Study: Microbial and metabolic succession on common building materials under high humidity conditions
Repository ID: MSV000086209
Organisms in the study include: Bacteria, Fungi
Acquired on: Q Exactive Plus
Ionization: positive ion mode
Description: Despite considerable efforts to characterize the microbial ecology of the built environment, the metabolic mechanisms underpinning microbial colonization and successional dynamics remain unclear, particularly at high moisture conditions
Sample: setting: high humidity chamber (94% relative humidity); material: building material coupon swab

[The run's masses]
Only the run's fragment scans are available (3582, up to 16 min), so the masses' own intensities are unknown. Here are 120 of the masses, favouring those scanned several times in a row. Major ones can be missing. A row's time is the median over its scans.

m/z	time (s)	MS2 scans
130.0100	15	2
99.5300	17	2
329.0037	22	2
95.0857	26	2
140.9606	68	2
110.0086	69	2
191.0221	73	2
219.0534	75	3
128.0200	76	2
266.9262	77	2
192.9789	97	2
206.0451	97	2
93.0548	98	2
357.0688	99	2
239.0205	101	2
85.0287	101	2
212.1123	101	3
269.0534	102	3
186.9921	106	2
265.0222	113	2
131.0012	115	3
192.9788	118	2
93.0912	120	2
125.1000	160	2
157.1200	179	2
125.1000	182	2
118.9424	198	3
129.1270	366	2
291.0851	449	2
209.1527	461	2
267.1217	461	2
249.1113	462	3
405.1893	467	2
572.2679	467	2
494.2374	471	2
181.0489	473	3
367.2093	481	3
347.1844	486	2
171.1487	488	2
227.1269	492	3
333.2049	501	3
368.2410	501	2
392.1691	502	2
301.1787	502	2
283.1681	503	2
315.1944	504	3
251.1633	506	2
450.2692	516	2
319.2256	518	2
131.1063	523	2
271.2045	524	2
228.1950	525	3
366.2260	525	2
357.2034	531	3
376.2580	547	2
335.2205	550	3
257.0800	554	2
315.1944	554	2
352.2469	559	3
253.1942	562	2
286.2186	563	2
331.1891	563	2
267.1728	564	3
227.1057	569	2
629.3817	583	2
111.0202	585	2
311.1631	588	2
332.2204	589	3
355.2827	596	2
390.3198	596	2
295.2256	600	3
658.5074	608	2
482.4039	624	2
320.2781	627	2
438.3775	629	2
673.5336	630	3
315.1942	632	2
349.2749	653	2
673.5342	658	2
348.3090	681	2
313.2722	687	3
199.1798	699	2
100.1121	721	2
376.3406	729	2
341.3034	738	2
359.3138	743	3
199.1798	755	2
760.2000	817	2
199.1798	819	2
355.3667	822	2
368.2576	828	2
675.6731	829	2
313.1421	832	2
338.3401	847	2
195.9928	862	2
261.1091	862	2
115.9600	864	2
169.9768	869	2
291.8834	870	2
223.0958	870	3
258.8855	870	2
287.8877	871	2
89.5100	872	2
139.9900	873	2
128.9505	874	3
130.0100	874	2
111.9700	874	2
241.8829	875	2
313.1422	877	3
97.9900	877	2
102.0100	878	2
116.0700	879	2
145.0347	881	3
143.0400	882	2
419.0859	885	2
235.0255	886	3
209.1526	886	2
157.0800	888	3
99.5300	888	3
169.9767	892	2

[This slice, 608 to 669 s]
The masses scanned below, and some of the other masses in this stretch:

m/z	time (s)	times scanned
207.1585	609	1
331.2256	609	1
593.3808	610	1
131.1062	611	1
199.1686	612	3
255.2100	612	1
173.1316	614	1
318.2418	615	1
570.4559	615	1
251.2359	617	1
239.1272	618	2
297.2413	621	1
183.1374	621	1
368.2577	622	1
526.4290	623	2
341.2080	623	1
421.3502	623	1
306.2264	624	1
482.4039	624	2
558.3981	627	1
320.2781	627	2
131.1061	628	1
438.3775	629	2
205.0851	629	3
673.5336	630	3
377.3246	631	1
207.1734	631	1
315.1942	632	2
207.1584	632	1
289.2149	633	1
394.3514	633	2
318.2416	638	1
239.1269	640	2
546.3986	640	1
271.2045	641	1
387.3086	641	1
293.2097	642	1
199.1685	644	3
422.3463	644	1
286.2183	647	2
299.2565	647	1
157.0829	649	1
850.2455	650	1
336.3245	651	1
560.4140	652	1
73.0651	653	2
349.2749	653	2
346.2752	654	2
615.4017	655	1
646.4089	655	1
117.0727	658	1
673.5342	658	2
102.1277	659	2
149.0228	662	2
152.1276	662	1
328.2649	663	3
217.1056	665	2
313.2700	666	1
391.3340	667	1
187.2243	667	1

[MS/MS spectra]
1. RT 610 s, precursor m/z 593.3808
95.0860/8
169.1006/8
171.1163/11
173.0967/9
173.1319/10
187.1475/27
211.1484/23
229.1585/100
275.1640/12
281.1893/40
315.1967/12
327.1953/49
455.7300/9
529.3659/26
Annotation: Mass differences fit CH2O2 + H2O to 529.3659. Candidate ion formulas, none certain: C37H53O6+, score 0.50. Assuming C37H53O6+: assigned product ions: 529.3659 C36H49O3+, 327.1953 C21H27O3+, 315.1967 C20H27O3+, 281.1893 C20H25O+, 275.1640 C17H23O3+, 229.1585 C16H21O+, 211.1484 C16H19+, 187.1475 C14H19+, 173.1319 C13H17+, 173.0967 C12H13O+, 171.1163 C13H15+, 169.1006 C13H13+, 95.0860 C7H11+. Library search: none.

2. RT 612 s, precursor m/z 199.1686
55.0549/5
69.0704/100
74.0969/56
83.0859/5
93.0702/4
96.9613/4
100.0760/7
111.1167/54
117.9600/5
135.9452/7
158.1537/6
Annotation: C12H23O2+; most likely C12H22O2 as [M+H]+. No structure assigned. Estimated probability 0.95.
Peak assignments: 111.1167 C8H15+; 93.0702 C7H9+; 83.0859 C6H11+; 69.0704 C5H9+; 55.0549 C4H7+

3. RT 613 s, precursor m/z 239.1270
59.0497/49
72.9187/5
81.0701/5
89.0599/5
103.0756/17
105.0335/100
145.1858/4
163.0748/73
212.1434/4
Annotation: C13H19O4+; most likely C13H18O4 as [M+H]+. No structure assigned. Estimated probability 0.98.
Ranked candidates for C13H18O4 [M+H]+: 2-[2-(2-methoxyethoxy)ethoxy]-1-phenylethanone, COCCOCCOCC(=O)c1ccccc1, p=0.14; 1-(2-hydroxypropoxy)propan-2-yl benzoate, CC(O)COCC(C)OC(=O)c1ccccc1, p=0.09; something else, p=0.77
Peak assignments: 163.0748 C10H11O2+; 105.0335 C7H5O+; 103.0756 C5H11O2+; 89.0599 C4H9O2+; 81.0701 C6H9+; 59.0497 C3H7O+

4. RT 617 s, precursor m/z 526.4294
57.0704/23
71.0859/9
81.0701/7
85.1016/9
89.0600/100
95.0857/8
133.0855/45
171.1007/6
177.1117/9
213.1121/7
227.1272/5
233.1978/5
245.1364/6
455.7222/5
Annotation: C27H60NO8+; most likely C27H56O8 as [M+NH4]+. No structure assigned. Estimated probability 0.91. Likely class: Organooxygen compounds.
Peak assignments: 245.1364 C12H21O5+; 227.1272 C12H19O4+; 213.1121 C11H17O4+; 171.1007 C9H15O3+; 95.0857 C7H11+; 85.1016 C6H13+; 81.0701 C6H9+; 71.0859 C5H11+; 57.0704 C4H9+

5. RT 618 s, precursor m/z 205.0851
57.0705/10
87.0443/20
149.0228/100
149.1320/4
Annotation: The ion is C12H13O3+. Estimated probability 1.00.
Peak assignments: 149.0228 C8H5O3+; 87.0443 C4H7O2+; 57.0705 C4H9+

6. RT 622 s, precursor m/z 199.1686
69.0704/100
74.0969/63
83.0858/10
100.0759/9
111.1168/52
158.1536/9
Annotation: C12H23O2+; most likely C12H22O2 as [M+H]+. No structure assigned. Estimated probability 0.96.
Peak assignments: 111.1168 C8H15+; 83.0858 C6H11+; 69.0704 C5H9+

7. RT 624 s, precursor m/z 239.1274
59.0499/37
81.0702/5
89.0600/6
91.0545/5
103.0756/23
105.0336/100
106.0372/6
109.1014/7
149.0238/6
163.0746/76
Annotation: C13H19O4+; most likely C13H18O4 as [M+H]+. No structure assigned. Estimated probability 0.99.
Ranked candidates for C13H18O4 [M+H]+: 2-[2-(2-methoxyethoxy)ethoxy]-1-phenylethanone, COCCOCCOCC(=O)c1ccccc1, p=0.14; 1-(2-hydroxypropoxy)propan-2-yl benzoate, CC(O)COCC(C)OC(=O)c1ccccc1, p=0.09; something else, p=0.77
Peak assignments: 163.0746 C10H11O2+; 109.1014 C8H13+; 105.0336 C7H5O+; 103.0756 C5H11O2+; 91.0545 C7H7+; 89.0600 C4H9O2+; 81.0702 C6H9+; 59.0499 C3H7O+

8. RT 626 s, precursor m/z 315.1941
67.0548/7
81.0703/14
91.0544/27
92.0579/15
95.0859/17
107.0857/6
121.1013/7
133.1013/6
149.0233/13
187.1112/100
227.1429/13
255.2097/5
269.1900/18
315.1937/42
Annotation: The ion is C20H27O3+. Estimated probability 1.00. Likely class: Prenol lipids.
Peak assignments: 315.1937 precursor; 269.1900 C19H25O+; 227.1429 C16H19O+; 187.1112 C13H15O+; 149.0233 C8H5O3+; 133.1013 C10H13+; 121.1013 C9H13+; 107.0857 C8H11+; 95.0859 C7H11+; 91.0544 C7H7+; 81.0703 C6H9+; 67.0548 C5H7+

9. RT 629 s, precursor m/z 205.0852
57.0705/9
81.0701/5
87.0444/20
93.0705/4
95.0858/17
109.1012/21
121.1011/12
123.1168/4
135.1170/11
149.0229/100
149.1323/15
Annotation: The ion is C12H13O3+. Estimated probability 0.97.
Peak assignments: 149.0229 C8H5O3+; 121.1011 C9H13+; 93.0705 C7H9+; 87.0444 C4H7O2+; 81.0701 C6H9+; 57.0705 C4H9+

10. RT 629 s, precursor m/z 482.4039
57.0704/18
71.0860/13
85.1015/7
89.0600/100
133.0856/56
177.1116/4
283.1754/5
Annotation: C25H56NO7+; most likely C25H52O7 as [M+NH4]+. No structure assigned. Estimated probability 0.97.
Peak assignments: 283.1754 C12H27O7+; 85.1015 C6H13+; 71.0860 C5H11+; 57.0704 C4H9+

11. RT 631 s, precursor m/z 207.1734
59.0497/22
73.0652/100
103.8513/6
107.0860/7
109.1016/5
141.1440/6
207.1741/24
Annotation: The ion is C14H23O+. Estimated probability 0.97.
Peak assignments: 207.1741 precursor; 109.1016 C8H13+; 107.0860 C8H11+; 73.0652 C4H9O+; 59.0497 C3H7O+

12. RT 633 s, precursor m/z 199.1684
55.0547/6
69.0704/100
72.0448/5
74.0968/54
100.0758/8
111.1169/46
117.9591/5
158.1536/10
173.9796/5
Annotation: C12H23O2+; most likely C12H22O2 as [M+H]+. No structure assigned. Estimated probability 0.97.
Peak assignments: 111.1169 C8H15+; 69.0704 C5H9+; 55.0547 C4H7+

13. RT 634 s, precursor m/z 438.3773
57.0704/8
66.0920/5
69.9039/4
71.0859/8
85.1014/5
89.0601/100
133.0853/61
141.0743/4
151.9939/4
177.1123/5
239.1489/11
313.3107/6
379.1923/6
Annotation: C23H52NO6+; most likely C23H48O6 as [M+NH4]+. No structure assigned. Estimated probability 0.94. Likely class: Organooxygen compounds.
Peak assignments: 313.3107 C20H41O2+; 239.1489 C10H23O6+; 85.1014 C6H13+; 71.0859 C5H11+; 57.0704 C4H9+

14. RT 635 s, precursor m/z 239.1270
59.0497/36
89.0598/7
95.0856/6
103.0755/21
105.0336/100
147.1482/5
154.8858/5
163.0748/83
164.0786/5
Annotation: C13H19O4+; most likely C13H18O4 as [M+H]+. No structure assigned. Estimated probability 0.99.
Ranked candidates for C13H18O4 [M+H]+: 2-[2-(2-methoxyethoxy)ethoxy]-1-phenylethanone, COCCOCCOCC(=O)c1ccccc1, p=0.14; 1-(2-hydroxypropoxy)propan-2-yl benzoate, CC(O)COCC(C)OC(=O)c1ccccc1, p=0.09; something else, p=0.77
Peak assignments: 163.0748 C10H11O2+; 105.0336 C7H5O+; 103.0755 C5H11O2+; 95.0856 C7H11+; 89.0598 C4H9O2+; 59.0497 C3H7O+

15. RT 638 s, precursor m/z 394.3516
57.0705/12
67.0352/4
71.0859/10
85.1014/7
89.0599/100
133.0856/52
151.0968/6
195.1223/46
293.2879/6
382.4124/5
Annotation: C21H48NO5+; most likely C21H44O5 as [M+NH4]+. No structure assigned. Estimated probability 0.96. Likely class: Organooxygen compounds.
Peak assignments: 195.1223 C8H19O5+; 151.0968 C6H15O4+; 85.1014 C6H13+; 71.0859 C5H11+; 57.0705 C4H9+

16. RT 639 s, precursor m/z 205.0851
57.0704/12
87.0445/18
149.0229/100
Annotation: The ion is C12H13O3+. Estimated probability 1.00.
Peak assignments: 149.0229 C8H5O3+; 87.0445 C4H7O2+; 57.0704 C4H9+

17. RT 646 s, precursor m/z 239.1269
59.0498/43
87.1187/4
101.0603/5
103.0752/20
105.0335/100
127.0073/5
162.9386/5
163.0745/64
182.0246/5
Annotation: C13H19O4+; most likely C13H18O4 as [M+H]+. No structure assigned. Estimated probability 0.98.
Ranked candidates for C13H18O4 [M+H]+: 2-[2-(2-methoxyethoxy)ethoxy]-1-phenylethanone, COCCOCCOCC(=O)c1ccccc1, p=0.14; 1-(2-hydroxypropoxy)propan-2-yl benzoate, CC(O)COCC(C)OC(=O)c1ccccc1, p=0.09; something else, p=0.77
Peak assignments: 163.0745 C10H11O2+; 105.0335 C7H5O+; 103.0752 C5H11O2+; 101.0603 C5H9O2+; 59.0498 C3H7O+

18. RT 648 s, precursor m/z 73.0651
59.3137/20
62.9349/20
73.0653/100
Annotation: The ion is C4H9O+. This scan alone may not settle the call.

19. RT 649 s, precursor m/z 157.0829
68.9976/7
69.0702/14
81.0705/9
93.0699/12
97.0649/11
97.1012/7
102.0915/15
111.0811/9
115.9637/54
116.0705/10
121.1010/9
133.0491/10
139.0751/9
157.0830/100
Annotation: Tentative composition C6H14NaO3+. This ion alone may not settle the call.

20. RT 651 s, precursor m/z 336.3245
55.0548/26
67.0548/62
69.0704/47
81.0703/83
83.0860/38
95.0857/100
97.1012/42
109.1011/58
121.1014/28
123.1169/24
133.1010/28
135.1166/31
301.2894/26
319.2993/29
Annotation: A weak lead: FA 22:2 amide, C22H41NO, [M+H]+. Estimated probability 0.91.
Peak assignments: 319.2993 C22H39O+; 301.2894 C22H37+; 135.1166 C10H15+; 133.1010 C10H13+; 123.1169 C9H15+; 121.1014 C9H13+; 109.1011 C8H13+; 97.1012 C7H13+; 95.0857 C7H11+; 83.0860 C6H11+; 81.0703 C6H9+; 69.0704 C5H9+; 67.0548 C5H7+; 55.0548 C4H7+

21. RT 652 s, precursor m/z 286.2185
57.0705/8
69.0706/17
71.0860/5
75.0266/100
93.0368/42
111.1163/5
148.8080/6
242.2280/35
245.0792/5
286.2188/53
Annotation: Mass differences fit CO2 to 242.2280. Low-mass fragments fit 111.1163 C8H15+, 69.0706 C5H9+, 57.0705 C4H9+. No confident formula. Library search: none.

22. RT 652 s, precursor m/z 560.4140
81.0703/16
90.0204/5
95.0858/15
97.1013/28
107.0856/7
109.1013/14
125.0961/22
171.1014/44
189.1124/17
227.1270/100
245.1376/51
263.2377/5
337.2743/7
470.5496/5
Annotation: Tentative composition C30H58NO8+.
Peak assignments: 337.2743 C21H37O3+; 263.2377 C18H31O+; 245.1376 C12H21O5+; 227.1270 C12H19O4+; 189.1124 C9H17O4+; 171.1014 C9H15O3+; 125.0961 C8H13O+; 109.1013 C8H13+; 107.0856 C8H11+; 97.1013 C7H13+; 95.0858 C7H11+; 81.0703 C6H9+

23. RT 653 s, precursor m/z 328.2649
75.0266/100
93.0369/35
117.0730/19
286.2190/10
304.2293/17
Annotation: Mass differences fit C3H6 to 286.2190. Candidate ion formulas, none certain: C19H38NOS+, score 0.31. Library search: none.

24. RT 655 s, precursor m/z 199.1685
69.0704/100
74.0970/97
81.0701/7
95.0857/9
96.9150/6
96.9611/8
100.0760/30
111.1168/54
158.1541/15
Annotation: C12H23O2+; most likely C12H22O2 as [M+H]+. No structure assigned. Estimated probability 0.96.
Peak assignments: 111.1168 C8H15+; 95.0857 C7H11+; 81.0701 C6H9+; 69.0704 C5H9+

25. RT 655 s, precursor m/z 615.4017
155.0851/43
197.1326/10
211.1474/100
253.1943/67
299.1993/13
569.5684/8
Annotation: Low-mass fragments fit 155.0851 C12H11+. Candidate ion formulas, none certain: C40H55O5+, score 0.27. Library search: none.

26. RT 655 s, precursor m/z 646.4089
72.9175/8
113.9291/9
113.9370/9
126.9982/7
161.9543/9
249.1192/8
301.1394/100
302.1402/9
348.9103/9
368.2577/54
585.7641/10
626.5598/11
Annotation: Tentative composition C40H56NO6+. This ion alone may not settle the call. Much of the strong signal is not assigned to this ion.

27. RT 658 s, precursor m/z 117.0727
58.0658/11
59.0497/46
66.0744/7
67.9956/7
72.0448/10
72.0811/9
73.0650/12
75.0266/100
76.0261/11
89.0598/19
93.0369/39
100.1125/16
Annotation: Mass differences fit C3H6 to 75.0266. No confident formula. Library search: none.

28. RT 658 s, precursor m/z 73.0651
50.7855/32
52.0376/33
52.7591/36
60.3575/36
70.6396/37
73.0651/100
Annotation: The ion is C4H9O+. Possibly formed in the source. Much of the strong signal is not assigned to this ion.

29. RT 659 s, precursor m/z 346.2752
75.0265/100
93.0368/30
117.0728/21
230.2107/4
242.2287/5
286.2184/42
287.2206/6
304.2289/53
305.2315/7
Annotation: Mass differences fit C3H6 to 304.2289. Candidate ion formulas, none certain: C19H40NO2S+, score 0.10. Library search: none.

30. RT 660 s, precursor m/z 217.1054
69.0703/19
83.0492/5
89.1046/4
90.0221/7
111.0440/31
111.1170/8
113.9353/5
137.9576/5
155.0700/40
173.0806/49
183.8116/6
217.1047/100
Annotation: Low-mass fragments fit 111.1170 C8H15+. Candidate ion formulas, none certain: C10H17O5+, score 0.40. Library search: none.

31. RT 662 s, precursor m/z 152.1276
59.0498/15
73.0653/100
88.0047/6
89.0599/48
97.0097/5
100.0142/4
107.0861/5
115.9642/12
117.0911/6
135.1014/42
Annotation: Likely 2-(2-Ethoxyethoxy)ethanol, CCOCCOCCO (C6H14O3, [M+NH4]+). Estimated probability 0.80. Likely class: Organooxygen compounds.
Ranked candidates for C6H14O3 [M+NH4]+: 2-(2-Ethoxyethoxy)ethanol, CCOCCOCCO, p=0.80; something else, p=0.20
Peak assignments: 135.1014 C6H15O3+; 117.0911 C6H13O2+; 89.0599 C4H9O2+; 73.0653 C4H9O+; 59.0498 C3H7O+

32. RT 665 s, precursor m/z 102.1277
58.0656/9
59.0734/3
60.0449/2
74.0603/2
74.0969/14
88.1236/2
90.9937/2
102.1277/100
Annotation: C6H16N+; most likely C6H15N as [M+H]+. No structure assigned. Estimated probability 0.87. Likely class: Organonitrogen compounds.
Ranked candidates for C6H15N [M+H]+: Triethylamine, CCN(CC)CC, p=0.56; something else, p=0.44
Peak assignments: 102.1277 precursor; 74.0969 C4H12N+; 58.0656 C3H8N+

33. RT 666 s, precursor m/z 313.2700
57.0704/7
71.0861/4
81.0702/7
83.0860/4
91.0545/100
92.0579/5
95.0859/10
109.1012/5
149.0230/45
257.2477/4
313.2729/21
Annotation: A weak lead: MG 16:0, C19H38O4, [M+H-H2O]+. Estimated probability 0.57.
Peak assignments: 313.2729 precursor; 257.2477 C16H33O2+; 109.1012 C8H13+; 95.0859 C7H11+; 91.0545 C7H7+; 83.0860 C6H11+; 81.0702 C6H9+; 71.0861 C5H11+; 57.0704 C4H9+

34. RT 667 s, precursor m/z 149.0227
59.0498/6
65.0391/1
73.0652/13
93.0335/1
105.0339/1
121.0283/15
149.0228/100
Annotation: The ion is C8H5O3+.

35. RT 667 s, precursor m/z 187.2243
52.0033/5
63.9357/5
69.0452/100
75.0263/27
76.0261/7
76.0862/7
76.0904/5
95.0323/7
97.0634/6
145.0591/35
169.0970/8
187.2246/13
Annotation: Tentative composition C12H28N+. What was isolated is the M+1 isotope of that ion.

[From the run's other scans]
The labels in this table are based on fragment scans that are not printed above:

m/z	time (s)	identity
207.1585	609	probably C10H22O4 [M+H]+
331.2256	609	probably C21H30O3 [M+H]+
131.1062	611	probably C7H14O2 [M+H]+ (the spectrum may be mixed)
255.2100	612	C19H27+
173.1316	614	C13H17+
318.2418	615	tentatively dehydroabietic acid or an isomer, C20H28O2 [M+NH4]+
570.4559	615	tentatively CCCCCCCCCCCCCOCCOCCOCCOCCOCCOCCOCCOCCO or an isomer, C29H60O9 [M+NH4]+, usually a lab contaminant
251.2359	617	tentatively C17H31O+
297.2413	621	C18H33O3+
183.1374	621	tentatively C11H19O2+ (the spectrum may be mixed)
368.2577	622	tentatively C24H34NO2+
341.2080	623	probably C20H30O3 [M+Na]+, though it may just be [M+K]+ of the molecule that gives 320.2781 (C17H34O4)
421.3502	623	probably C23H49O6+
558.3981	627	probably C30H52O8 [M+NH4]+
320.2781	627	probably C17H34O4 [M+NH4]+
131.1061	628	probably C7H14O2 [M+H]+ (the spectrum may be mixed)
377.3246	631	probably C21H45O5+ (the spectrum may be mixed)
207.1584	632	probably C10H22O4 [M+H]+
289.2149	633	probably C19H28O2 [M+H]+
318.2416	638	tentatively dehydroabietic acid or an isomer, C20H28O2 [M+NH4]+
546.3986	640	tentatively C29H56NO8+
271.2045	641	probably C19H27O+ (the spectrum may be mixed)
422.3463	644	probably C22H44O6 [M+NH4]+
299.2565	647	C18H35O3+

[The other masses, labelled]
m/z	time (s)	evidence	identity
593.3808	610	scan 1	unassigned
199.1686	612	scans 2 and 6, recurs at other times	probably C12H22O2 [M+H]+ (perhaps background, or a peak's tail)
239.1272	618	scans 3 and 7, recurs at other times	probably C13H18O4 [M+H]+ (perhaps background, or a peak's tail)
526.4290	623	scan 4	probably C27H56O8 [M+NH4]+, in a PEG-type series, so probably a contaminant
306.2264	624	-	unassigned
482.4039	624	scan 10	probably C25H52O7 [M+NH4]+, in a PEG-type series, so probably a contaminant
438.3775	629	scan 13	probably C23H48O6 [M+NH4]+, in a PEG-type series, so probably a contaminant
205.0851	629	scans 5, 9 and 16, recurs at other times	C12H13O3+ (perhaps background, or a peak's tail)
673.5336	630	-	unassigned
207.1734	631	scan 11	C14H23O+
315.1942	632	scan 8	C20H27O3+
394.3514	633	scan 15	probably C21H44O5 [M+NH4]+, in a PEG-type series, so probably a contaminant
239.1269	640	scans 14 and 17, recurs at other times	probably C13H18O4 [M+H]+ (perhaps background, or a peak's tail)
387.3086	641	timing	probably [M+H-H2O]+ of the molecule that gives 422.3463 (C22H44O6)
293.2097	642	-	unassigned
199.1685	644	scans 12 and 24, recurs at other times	probably C12H22O2 [M+H]+ (perhaps background, or a peak's tail)
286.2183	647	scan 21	unassigned
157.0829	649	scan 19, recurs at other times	tentatively C6H14NaO3+ (perhaps background, or a peak's tail)
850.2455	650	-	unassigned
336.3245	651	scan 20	tentatively FA 22:2 amide, C22H41NO [M+H]+, usually a lab contaminant
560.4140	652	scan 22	tentatively C30H58NO8+
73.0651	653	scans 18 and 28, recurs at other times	probably C4H9O+ (perhaps background, or a peak's tail)
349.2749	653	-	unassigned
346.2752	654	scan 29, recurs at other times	unassigned (perhaps background, or a peak's tail)
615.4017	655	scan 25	unassigned
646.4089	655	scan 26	tentatively C40H56NO6+ (the spectrum may be mixed)
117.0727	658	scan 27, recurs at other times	unassigned (perhaps background, or a peak's tail)
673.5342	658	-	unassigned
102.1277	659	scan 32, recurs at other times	probably C6H15N [M+H]+ (perhaps background, or a peak's tail)
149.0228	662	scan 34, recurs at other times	probably C8H5O3+ (perhaps background, or a peak's tail)
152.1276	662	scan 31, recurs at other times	likely 2-(2-Ethoxyethoxy)ethanol, C6H14O3 [M+NH4]+, usually a lab contaminant (perhaps background, or a peak's tail)
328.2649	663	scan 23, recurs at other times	unassigned (perhaps background, or a peak's tail)
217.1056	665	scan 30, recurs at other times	unassigned (perhaps background, or a peak's tail)
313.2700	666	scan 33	tentatively MG 16:0, C19H38O4 [M+H-H2O]+
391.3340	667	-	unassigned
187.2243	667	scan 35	perhaps an isotope peak of C12H28N+

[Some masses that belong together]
- At 644 s, 2 masses probably come from one molecule, C22H44O6: 422.3463 [M+NH4]+ and 387.3086 [M+H-H2O]+.